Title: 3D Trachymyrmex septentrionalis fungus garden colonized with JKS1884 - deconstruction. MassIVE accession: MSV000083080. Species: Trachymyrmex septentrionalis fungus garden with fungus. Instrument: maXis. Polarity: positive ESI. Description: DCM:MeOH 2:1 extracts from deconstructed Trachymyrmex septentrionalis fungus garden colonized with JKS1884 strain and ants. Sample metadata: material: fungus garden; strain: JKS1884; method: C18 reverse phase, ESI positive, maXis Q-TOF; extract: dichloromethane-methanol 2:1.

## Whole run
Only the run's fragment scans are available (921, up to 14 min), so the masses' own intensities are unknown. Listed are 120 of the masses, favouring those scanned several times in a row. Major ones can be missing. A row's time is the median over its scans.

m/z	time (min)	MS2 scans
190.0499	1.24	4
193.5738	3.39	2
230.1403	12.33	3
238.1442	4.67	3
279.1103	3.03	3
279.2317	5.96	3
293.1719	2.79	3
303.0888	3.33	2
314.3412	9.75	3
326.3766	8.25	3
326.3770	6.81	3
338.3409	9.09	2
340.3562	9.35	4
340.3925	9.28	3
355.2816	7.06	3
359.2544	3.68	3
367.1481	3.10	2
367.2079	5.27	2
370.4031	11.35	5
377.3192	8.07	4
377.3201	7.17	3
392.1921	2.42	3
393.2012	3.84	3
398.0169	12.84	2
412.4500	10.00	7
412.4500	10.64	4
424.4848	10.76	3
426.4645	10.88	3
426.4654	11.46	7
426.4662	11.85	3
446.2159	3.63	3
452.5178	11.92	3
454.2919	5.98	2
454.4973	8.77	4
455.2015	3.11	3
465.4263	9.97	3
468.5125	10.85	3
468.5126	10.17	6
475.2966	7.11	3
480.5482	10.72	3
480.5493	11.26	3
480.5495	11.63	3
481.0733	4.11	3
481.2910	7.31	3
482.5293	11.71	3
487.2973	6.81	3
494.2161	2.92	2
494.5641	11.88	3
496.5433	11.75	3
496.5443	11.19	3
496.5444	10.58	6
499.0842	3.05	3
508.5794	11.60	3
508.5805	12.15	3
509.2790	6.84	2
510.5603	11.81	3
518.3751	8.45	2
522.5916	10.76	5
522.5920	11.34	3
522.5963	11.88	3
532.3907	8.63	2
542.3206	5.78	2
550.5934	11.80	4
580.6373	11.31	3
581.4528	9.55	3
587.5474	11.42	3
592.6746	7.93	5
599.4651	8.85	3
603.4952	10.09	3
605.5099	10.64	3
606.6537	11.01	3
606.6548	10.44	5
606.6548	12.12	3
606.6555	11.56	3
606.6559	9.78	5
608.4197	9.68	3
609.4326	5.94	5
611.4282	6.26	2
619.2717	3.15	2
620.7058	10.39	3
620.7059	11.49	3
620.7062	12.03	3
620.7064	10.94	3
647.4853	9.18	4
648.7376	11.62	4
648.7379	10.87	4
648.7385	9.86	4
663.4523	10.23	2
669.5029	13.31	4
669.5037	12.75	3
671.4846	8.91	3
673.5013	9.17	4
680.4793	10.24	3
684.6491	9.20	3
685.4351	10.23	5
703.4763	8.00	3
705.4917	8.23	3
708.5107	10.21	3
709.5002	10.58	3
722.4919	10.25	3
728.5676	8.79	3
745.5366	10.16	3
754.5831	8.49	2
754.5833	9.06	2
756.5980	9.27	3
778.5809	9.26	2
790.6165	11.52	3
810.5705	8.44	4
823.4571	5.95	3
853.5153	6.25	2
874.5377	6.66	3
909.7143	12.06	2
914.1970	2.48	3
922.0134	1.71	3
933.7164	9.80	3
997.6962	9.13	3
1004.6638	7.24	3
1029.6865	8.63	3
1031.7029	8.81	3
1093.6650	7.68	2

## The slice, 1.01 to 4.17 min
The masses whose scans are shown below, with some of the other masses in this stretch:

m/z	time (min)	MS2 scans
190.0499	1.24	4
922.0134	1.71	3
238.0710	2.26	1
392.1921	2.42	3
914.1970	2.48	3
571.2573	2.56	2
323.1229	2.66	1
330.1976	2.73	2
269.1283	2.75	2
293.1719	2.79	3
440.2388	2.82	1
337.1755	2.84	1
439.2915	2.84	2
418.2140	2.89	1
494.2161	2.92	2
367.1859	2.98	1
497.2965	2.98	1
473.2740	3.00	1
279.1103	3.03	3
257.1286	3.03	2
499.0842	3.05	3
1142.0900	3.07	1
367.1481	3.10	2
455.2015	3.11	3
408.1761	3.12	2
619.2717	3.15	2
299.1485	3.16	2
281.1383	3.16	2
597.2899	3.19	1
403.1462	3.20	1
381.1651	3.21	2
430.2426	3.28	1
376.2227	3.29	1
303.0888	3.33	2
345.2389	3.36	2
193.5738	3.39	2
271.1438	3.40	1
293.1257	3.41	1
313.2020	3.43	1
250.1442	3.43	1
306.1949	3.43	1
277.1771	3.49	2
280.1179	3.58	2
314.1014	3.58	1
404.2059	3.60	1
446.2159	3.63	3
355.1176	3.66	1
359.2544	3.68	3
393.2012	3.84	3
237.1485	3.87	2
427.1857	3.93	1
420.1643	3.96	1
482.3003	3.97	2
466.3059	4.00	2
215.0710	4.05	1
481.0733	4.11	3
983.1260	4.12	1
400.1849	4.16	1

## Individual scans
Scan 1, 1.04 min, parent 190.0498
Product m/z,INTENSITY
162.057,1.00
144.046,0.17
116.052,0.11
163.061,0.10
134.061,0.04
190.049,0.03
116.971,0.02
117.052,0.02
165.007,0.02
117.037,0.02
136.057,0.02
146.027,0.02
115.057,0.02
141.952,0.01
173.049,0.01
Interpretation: Tentative composition C10H8NO3+. This spectrum alone may not be enough to confirm it.

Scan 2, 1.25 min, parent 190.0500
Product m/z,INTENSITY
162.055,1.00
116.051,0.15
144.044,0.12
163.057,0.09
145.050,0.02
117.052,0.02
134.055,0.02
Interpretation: Likely Kynurenic acid, O=C(O)c1cc(=O)c2ccccc2[nH]1 (C10H7NO3, [M+H]+). Likely class: Quinolines and derivatives.
Assigned peaks:
- 144.044 = C9H6NO+ (CH2O2 lost)
- 162.055 = C9H8NO2+ (CO lost)
Possible structures for C10H7NO3 [M+H]+ (probability):
- Kynurenic acid, O=C(O)c1cc(=O)c2ccccc2[nH]1, p=80%
- 8-hydroxy-2-quinolinecarboxylic acid, O=C(O)c1ccc2cccc(O)c2n1, p=5%
- other, p=15%

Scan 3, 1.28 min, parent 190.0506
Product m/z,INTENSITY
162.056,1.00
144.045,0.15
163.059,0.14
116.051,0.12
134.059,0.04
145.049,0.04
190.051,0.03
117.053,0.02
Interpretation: Likely Kynurenic acid, O=C(O)c1cc(=O)c2ccccc2[nH]1 (C10H7NO3, [M+H]+). Likely class: Quinolines and derivatives.
Assigned peaks:
- 144.045 = C9H6NO+ (CH2O2 lost)
- 162.056 = C9H8NO2+ (CO lost)
- 190.051 = C10H8NO3+ (precursor)
Possible structures for C10H7NO3 [M+H]+ (probability):
- Kynurenic acid, O=C(O)c1cc(=O)c2ccccc2[nH]1, p=80%
- 8-hydroxy-2-quinolinecarboxylic acid, O=C(O)c1ccc2cccc(O)c2n1, p=5%
- other, p=15%

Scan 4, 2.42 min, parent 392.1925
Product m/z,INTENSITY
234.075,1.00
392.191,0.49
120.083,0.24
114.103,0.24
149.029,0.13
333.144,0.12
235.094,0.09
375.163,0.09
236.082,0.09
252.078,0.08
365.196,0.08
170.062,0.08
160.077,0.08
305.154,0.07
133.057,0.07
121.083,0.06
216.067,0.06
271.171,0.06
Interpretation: Likely formula C18H25N5O5 ([M+H]+, ion C18H26N5O5+). Likely class: Carboxylic acids and derivatives.
Assigned peaks:
- 114.103 = C5H12N3+
- 160.077 = C10H10NO+
- 234.075 = C10H10N4O3+•
- 392.191 = C18H26N5O5+ (precursor)
Possible structures for C18H25N5O5 [M+H]+ (probability):
- Estatin A, N=C(N)NCCCCNC(=O)C(Cc1ccccc1)NC(=O)C1OC1C(=O)O, p=48%
- NCCCCN=C(N)NC(=O)C(Cc1ccccc1)NC(=O)C1OC1C(=O)O, p=5%
- other, p=47%

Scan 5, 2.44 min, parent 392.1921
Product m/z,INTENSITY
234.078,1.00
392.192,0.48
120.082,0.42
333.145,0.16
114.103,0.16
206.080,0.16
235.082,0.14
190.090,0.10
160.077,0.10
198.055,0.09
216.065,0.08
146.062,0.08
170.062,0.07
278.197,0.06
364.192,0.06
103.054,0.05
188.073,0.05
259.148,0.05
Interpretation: Likely formula C18H25N5O5 ([M+H]+, ion C18H26N5O5+). This scan alone may not settle the call.
Assigned peaks:
- 103.054 = C8H7+
- 114.103 = C5H12N3+
- 120.082 = C8H10N+
- 160.077 = C10H10NO+
- 198.055 = C12H8NO2+
- 206.080 = C9H10N4O2+•
- 216.065 = C12H10NO3+
- 234.078 = C12H12NO4+
- 278.197 = C14H24N5O+
- 333.145 = C17H21N2O5+ (CH5N3 lost)
- 392.192 = C18H26N5O5+ (precursor)
Possible structures for C18H25N5O5 [M+H]+ (probability):
- Estatin A, N=C(N)NCCCCNC(=O)C(Cc1ccccc1)NC(=O)C1OC1C(=O)O, p=31%
- NCCCCN=C(N)NC(=O)C(Cc1ccccc1)NC(=O)C1OC1C(=O)O, p=8%
- other, p=61%

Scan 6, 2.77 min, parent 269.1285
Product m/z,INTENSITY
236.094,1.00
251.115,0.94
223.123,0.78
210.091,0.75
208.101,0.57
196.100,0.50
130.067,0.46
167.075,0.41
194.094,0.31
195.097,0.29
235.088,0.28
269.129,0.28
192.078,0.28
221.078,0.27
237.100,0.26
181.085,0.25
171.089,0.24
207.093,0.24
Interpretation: No confident formula. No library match.

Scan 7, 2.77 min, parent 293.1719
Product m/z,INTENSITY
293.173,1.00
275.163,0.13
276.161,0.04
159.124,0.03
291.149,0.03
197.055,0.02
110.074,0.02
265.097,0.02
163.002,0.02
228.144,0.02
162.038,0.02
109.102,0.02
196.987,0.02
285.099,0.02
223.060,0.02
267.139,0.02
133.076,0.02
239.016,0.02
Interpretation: Tentative composition C15H26NaO4+. This scan alone may not settle the call.

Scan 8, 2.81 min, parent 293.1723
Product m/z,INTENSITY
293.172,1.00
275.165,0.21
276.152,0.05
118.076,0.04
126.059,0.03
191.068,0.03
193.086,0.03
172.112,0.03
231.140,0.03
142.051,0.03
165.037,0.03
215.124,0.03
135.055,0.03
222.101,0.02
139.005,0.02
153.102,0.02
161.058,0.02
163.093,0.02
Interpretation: Tentative composition C15H26NaO4+. This scan alone may not settle the call.

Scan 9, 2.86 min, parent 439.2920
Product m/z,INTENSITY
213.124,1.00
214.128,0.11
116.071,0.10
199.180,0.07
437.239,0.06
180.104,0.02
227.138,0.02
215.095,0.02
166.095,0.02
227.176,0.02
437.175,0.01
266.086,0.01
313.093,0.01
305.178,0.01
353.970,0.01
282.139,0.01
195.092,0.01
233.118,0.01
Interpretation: [M+H]+ of C22H38N4O5; a weak lead is CCC(C)C(N)C(=O)NC(CC(C)C)C(=O)N1CCCC1C(=O)N1CCCC1C(=O)O or something close to it. Likely class: Polypeptides.
Assigned peaks:
- 116.071 = C5H10NO2+
- 199.180 = C11H23N2O+
- 213.124 = C10H17N2O3+
Possible structures for C22H38N4O5 [M+H]+ (probability):
- CCC(C)C(N)C(=O)NC(CC(C)C)C(=O)N1CCCC1C(=O)N1CCCC1C(=O)O, p=15%
- CCC(C)C(NC(=O)C(N)CC(C)C)C(=O)N1CCCC1C(=O)N1CCCC1C(=O)O (in silico), p=6%
- CC(C)CC(N)C(=O)NC(CC(C)C)C(=O)N1CCCC1C(=O)N1CCCC1C(=O)O (in silico), p=5%
- CCC(C)C(N)C(=O)NC(C(=O)N1CCCC1C(=O)N1CCCC1C(=O)O)C(C)CC (in silico), p=4%
- other, p=70%

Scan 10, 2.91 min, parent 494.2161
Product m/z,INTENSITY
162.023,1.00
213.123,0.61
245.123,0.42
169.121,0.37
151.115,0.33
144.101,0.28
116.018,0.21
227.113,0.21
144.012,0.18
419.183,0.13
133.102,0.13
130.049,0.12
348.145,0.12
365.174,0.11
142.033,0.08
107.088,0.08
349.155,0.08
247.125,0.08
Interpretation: Likely formula C20H35N3O9S ([M+H]+, ion C20H36N3O9S+). Likely class: Carboxylic acids and derivatives.
Assigned peaks:
- 130.049 = C5H8NO3+
- 133.102 = C10H13+
- 142.033 = C6H8NOS+
- 144.012 = C5H6NO2S+
- 144.101 = C7H14NO2+
- 162.023 = C5H8NO3S+
- 213.123 = C10H17N2O3+
- 227.113 = C8H19O7+
- 245.123 = C15H19NS+•
- 365.174 = C15H29N2O6S+
Possible structures for C20H35N3O9S [M+H]+ (probability):
- NC(CCC(=O)NC(CSC(CCCCCCCO)CC(=O)O)C(=O)NCC(=O)O)C(=O)O (in silico), p=18%
- other, p=82%

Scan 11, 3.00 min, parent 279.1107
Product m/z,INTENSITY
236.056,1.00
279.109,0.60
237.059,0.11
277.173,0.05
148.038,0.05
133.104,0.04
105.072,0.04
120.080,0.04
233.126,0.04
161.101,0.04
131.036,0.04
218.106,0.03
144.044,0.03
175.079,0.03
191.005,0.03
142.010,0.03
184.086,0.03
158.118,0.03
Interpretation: Likely formula C15H16N2O2 ([M+Na]+, ion C15H16N2NaO2+). This scan alone may not settle the call.
Assigned peaks:
- 236.056 = C12H9N2NaO2+•
- 279.109 = C15H16N2NaO2+ (precursor)
Possible structures for C15H16N2O2 [M+Na]+ (probability):
- Quinolactacin B, CC(C)C1N=C(O)c2c1n(C)c1ccccc1c2=O, p=15%
- other, p=85%

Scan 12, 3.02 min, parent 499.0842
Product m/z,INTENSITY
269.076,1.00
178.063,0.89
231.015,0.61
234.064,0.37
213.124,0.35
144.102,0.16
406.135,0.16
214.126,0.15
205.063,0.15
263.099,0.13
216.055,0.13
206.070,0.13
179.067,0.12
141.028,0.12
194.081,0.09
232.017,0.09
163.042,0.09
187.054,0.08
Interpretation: Probably not a sample metabolite as such: calcium adduct ion, CaC16H24N2O12Na+.

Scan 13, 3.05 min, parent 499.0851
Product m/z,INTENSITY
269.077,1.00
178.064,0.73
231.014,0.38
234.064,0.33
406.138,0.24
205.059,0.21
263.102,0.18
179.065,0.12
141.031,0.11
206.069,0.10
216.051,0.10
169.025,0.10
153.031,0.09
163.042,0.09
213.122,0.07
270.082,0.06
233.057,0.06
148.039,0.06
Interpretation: Probably not a sample metabolite as such: calcium adduct ion, CaC16H24N2O12Na+.

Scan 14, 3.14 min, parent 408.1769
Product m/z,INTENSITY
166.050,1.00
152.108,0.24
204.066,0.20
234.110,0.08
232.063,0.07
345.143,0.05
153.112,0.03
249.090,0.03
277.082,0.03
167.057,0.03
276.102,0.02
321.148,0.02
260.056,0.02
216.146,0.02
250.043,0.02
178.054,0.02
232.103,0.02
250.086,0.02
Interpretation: Tentative composition C19H26N3O7+.
Assigned peaks:
- 152.108 = C9H14NO+
- 166.050 = C8H8NO3+
- 204.066 = C11H10NO3+
- 234.110 = C8H16N3O5+
- 345.143 = C18H21N2O5+ (CH5NO2 lost)

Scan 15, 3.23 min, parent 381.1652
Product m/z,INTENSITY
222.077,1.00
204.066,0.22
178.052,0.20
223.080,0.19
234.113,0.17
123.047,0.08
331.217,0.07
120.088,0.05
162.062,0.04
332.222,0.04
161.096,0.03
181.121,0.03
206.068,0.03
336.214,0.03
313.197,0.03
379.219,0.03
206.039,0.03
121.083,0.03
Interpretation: Tentative composition C18H25N2O7+.
Assigned peaks:
- 204.066 = C11H10NO3+
- 222.077 = C11H12NO4+
- 234.113 = C13H16NO3+

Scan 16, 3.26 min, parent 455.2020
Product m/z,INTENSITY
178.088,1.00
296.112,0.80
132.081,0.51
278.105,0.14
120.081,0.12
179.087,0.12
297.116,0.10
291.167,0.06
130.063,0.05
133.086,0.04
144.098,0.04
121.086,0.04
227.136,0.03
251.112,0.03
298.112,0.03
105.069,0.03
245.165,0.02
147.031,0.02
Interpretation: Small ions: 132.081 C9H10N+, 120.081 C8H10N+. No confident formula. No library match.

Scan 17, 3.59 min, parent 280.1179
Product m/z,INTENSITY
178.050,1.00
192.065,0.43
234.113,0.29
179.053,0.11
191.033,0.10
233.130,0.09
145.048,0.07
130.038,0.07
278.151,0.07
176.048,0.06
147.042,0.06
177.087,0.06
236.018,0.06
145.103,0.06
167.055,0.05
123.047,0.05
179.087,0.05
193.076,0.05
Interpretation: Likely formula C14H17NO5 ([M+H]+, ion C14H18NO5+).
Assigned peaks:
- 178.050 = C9H8NO3+
- 192.065 = C10H10NO3+ (C4H8O2 lost)
- 234.113 = C13H16NO3+ (CH2O2 lost)

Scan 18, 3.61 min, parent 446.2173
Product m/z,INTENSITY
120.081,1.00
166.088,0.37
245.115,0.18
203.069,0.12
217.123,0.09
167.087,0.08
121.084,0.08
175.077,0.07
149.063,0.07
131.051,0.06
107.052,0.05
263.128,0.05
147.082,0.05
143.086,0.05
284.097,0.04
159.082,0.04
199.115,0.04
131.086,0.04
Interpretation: Tentative composition C24H32NO7+. This scan alone may not settle the call.
Assigned peaks:
- 120.081 = C8H10N+
- 143.086 = C11H11+
- 217.123 = C14H17O2+
- 263.128 = C15H19O4+

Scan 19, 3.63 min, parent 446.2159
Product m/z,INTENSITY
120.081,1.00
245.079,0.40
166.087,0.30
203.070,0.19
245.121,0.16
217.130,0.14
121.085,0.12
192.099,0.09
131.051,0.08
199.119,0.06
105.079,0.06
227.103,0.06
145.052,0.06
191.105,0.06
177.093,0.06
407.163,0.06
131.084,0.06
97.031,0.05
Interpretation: Tentative composition C24H32NO7+. This scan alone may not settle the call.
Assigned peaks:
- 120.081 = C8H10N+
- 166.087 = C9H12NO2+
- 203.070 = C12H11O3+
- 245.121 = C18H15N+•

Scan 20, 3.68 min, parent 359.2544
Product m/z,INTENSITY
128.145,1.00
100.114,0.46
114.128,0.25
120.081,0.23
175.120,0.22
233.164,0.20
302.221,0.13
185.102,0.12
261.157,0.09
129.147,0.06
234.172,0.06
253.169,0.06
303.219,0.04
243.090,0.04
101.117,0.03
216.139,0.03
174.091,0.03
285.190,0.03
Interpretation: Small ions: 128.145 C8H18N+, 120.081 C8H10N+, 114.128 C7H16N+. Possible markers: 120.081 (phenylalanine immonium). No confident formula. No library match.

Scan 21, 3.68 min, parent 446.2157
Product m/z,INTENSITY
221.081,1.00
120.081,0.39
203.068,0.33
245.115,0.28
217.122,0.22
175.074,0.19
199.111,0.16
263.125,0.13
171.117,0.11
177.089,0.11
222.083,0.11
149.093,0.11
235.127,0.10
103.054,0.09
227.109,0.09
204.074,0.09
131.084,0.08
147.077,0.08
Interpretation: Composition C24H32NO7+; not identified further.
Assigned peaks:
- 103.054 = C8H7+
- 171.117 = C13H15+
- 199.111 = C14H15O+
- 217.122 = C14H17O2+
- 221.081 = C12H13O4+

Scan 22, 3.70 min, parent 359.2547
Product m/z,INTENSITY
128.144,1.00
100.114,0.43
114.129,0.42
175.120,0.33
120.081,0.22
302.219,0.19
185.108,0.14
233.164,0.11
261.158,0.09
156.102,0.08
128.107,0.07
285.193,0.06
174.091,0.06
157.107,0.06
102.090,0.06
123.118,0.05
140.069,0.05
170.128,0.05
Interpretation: Small ions: 128.144 C8H18N+, 120.081 C8H10N+, 114.129 C7H16N+. Possible markers: 120.081 (phenylalanine immonium). No confident formula. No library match.

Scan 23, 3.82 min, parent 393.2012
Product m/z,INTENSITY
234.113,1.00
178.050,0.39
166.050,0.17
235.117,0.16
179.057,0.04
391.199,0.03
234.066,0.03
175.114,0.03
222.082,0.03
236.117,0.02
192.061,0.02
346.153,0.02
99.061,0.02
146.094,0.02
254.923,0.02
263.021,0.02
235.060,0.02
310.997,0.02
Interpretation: Tentative composition C20H29N2O6+.
Assigned peaks:
- 166.050 = C8H8NO3+
- 178.050 = C9H8NO3+
- 234.113 = C13H16NO3+

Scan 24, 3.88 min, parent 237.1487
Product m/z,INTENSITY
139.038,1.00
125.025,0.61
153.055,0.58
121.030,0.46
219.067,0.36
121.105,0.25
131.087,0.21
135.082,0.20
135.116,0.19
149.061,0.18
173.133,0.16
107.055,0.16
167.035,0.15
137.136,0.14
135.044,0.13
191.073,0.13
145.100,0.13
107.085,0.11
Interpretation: Likely formula C14H20O3 ([M+H]+, ion C14H21O3+).

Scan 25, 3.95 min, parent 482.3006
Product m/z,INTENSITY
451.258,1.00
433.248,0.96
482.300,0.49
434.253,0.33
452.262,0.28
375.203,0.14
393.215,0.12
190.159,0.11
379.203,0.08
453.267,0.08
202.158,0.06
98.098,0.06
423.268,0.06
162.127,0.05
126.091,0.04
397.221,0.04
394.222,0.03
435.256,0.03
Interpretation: Tentative composition C28H40N3O4+.
Assigned peaks:
- 98.098 = C6H12N+
- 162.127 = C11H16N+
- 190.159 = C13H20N+
- 379.203 = C23H27N2O3+
- 433.248 = C27H33N2O3+
- 451.258 = C27H35N2O4+ (CH5N lost)
- 482.300 = C28H40N3O4+ (precursor)
Possible structures for C28H39N3O4 [M+H]+ (probability):
- Citrinadin B, CNC12CN3C(C)CCCC3CC1(O)C(C)(C)C1(C2)C(=O)Nc2c(C(=O)C3OC3(C)C)cccc21, p=34%
- other, p=66%

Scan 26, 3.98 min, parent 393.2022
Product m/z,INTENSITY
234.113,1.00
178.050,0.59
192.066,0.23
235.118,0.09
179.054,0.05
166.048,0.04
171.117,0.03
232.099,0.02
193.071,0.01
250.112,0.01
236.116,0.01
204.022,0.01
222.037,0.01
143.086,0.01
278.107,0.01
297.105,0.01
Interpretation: Tentative composition C20H29N2O6+.
Assigned peaks:
- 178.050 = C9H8NO3+
- 192.066 = C10H10NO3+
- 234.113 = C13H16NO3+

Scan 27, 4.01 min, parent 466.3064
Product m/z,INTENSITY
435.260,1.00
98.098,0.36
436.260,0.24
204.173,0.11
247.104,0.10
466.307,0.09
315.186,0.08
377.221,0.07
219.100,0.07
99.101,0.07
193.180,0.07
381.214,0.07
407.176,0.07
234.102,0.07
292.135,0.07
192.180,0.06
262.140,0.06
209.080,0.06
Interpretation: Tentative composition C28H40N3O3+. This scan alone may not settle the call.

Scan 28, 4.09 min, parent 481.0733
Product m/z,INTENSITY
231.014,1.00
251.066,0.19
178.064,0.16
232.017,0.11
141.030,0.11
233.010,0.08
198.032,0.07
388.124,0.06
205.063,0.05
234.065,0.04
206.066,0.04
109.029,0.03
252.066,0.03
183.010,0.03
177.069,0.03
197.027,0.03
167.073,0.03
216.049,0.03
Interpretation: Likely formula C20H20N2O8S2 ([M+H]+, ion C20H21N2O8S2+).
Assigned peaks:
- 141.030 = C5H5N2O3+
- 233.010 = C12H9OS2+
- 251.066 = C11H11N2O5+
Possible structures for C20H20N2O8S2 [M+H]+ (probability):
- Gliovirin, COc1ccc(C2SSC34CC56OC5C=CC(O)C6ON3C(=O)C2NC4=O)c(O)c1OC, p=18%
- COc1ccc(C2SC3NC(=O)C4(CC56OC5C=CC(O)C6ON4C3=O)S2)c(O)c1OC, p=6%
- other, p=76%

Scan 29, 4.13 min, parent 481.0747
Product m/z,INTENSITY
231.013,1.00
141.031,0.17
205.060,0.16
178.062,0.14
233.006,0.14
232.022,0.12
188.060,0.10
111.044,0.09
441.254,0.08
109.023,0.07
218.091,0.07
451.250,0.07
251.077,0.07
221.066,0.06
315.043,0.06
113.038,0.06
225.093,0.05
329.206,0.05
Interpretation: Likely formula C20H20N2O8S2 ([M+H]+, ion C20H21N2O8S2+). This scan alone may not settle the call.
Assigned peaks:
- 111.044 = C6H7O2+
- 178.062 = C10H10O3+•
- 205.060 = C10H9N2O3+
- 231.013 = C8H7O8+
- 315.043 = C15H11N2O4S+
Possible structures for C20H20N2O8S2 [M+H]+ (probability):
- Gliovirin, COc1ccc(C2SSC34CC56OC5C=CC(O)C6ON3C(=O)C2NC4=O)c(O)c1OC, p=13%
- COc1ccc(C2SC3NC(=O)C4(CC56OC5C=CC(O)C6ON4C3=O)S2)c(O)c1OC, p=4%
- other, p=83%

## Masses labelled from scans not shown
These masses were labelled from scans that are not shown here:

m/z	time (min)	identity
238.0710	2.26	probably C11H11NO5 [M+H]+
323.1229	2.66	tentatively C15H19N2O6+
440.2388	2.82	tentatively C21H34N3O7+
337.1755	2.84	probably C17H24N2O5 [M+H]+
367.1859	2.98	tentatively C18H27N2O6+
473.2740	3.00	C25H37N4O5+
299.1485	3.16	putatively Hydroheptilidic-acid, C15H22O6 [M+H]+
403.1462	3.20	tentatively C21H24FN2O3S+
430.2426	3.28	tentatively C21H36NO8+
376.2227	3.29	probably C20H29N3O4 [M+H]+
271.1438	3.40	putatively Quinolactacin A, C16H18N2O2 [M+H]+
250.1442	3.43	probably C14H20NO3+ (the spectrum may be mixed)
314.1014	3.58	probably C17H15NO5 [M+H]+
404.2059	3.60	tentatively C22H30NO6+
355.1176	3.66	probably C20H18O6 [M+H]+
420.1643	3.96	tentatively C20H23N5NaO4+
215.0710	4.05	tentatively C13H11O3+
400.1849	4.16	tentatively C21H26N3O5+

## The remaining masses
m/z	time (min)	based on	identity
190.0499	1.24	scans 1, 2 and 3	likely Kynurenic acid, C10H7NO3 [M+H]+
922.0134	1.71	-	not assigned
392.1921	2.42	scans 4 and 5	probably C18H25N5O5 [M+H]+
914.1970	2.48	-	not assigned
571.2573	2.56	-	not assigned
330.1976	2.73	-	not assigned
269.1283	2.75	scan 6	not assigned
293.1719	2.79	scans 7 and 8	tentatively C15H26NaO4+
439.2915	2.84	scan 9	tentatively CCC(C)C(N)C(=O)NC(CC(C)C)C(=O)N1CCCC1C(=O)N1CCCC1C(=O)O or an isomer, C22H38N4O5 [M+H]+
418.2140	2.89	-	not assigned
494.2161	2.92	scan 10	probably C20H35N3O9S [M+H]+
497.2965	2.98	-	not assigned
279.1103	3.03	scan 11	probably C15H16N2O2 [M+Na]+
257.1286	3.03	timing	probably [M+H]+ of the molecule that gives 279.1103 (C15H16N2O2)
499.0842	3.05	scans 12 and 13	probably a calcium adduct ion
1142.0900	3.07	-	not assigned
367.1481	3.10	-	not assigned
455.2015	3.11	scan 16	not assigned
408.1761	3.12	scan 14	tentatively C19H26N3O7+
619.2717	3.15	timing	probably [2M+Na]+ of the molecule that gives 299.1485 (putatively Hydroheptilidic-acid)
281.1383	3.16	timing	probably [M+H-H2O]+ of the molecule that gives 299.1485 (putatively Hydroheptilidic-acid)
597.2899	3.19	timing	probably [2M+H]+ of the molecule that gives 299.1485 (putatively Hydroheptilidic-acid)
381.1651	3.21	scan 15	tentatively C18H25N2O7+
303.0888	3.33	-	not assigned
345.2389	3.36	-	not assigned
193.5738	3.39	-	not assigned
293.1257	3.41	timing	probably [M+Na]+ of the molecule that gives 271.1438 (putatively Quinolactacin A)
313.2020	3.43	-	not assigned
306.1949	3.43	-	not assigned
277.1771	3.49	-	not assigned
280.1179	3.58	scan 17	probably C14H17NO5 [M+H]+
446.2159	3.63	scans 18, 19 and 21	tentatively C24H32NO7+
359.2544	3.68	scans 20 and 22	not assigned
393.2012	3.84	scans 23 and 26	tentatively C20H29N2O6+
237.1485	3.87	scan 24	probably C14H20O3 [M+H]+
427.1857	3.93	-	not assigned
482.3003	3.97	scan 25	tentatively C28H40N3O4+
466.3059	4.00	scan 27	tentatively C28H40N3O3+
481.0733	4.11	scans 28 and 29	probably C20H20N2O8S2 [M+H]+
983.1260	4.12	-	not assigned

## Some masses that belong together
- At 3.03 min, 2 masses probably come from one molecule, C15H16N2O2: 279.1103 [M+Na]+ and 257.1286 [M+H]+.
- At 3.16 min, 4 masses probably come from one molecule, putatively Hydroheptilidic-acid (C15H22O6): 299.1485 [M+H]+, 281.1383 [M+H-H2O]+, 597.2899 [2M+H]+ and 619.2717 [2M+Na]+.
- At 3.40 min, 2 masses probably come from one molecule, putatively Quinolactacin A (C16H18N2O2): 271.1438 [M+H]+ and 293.1257 [M+Na]+.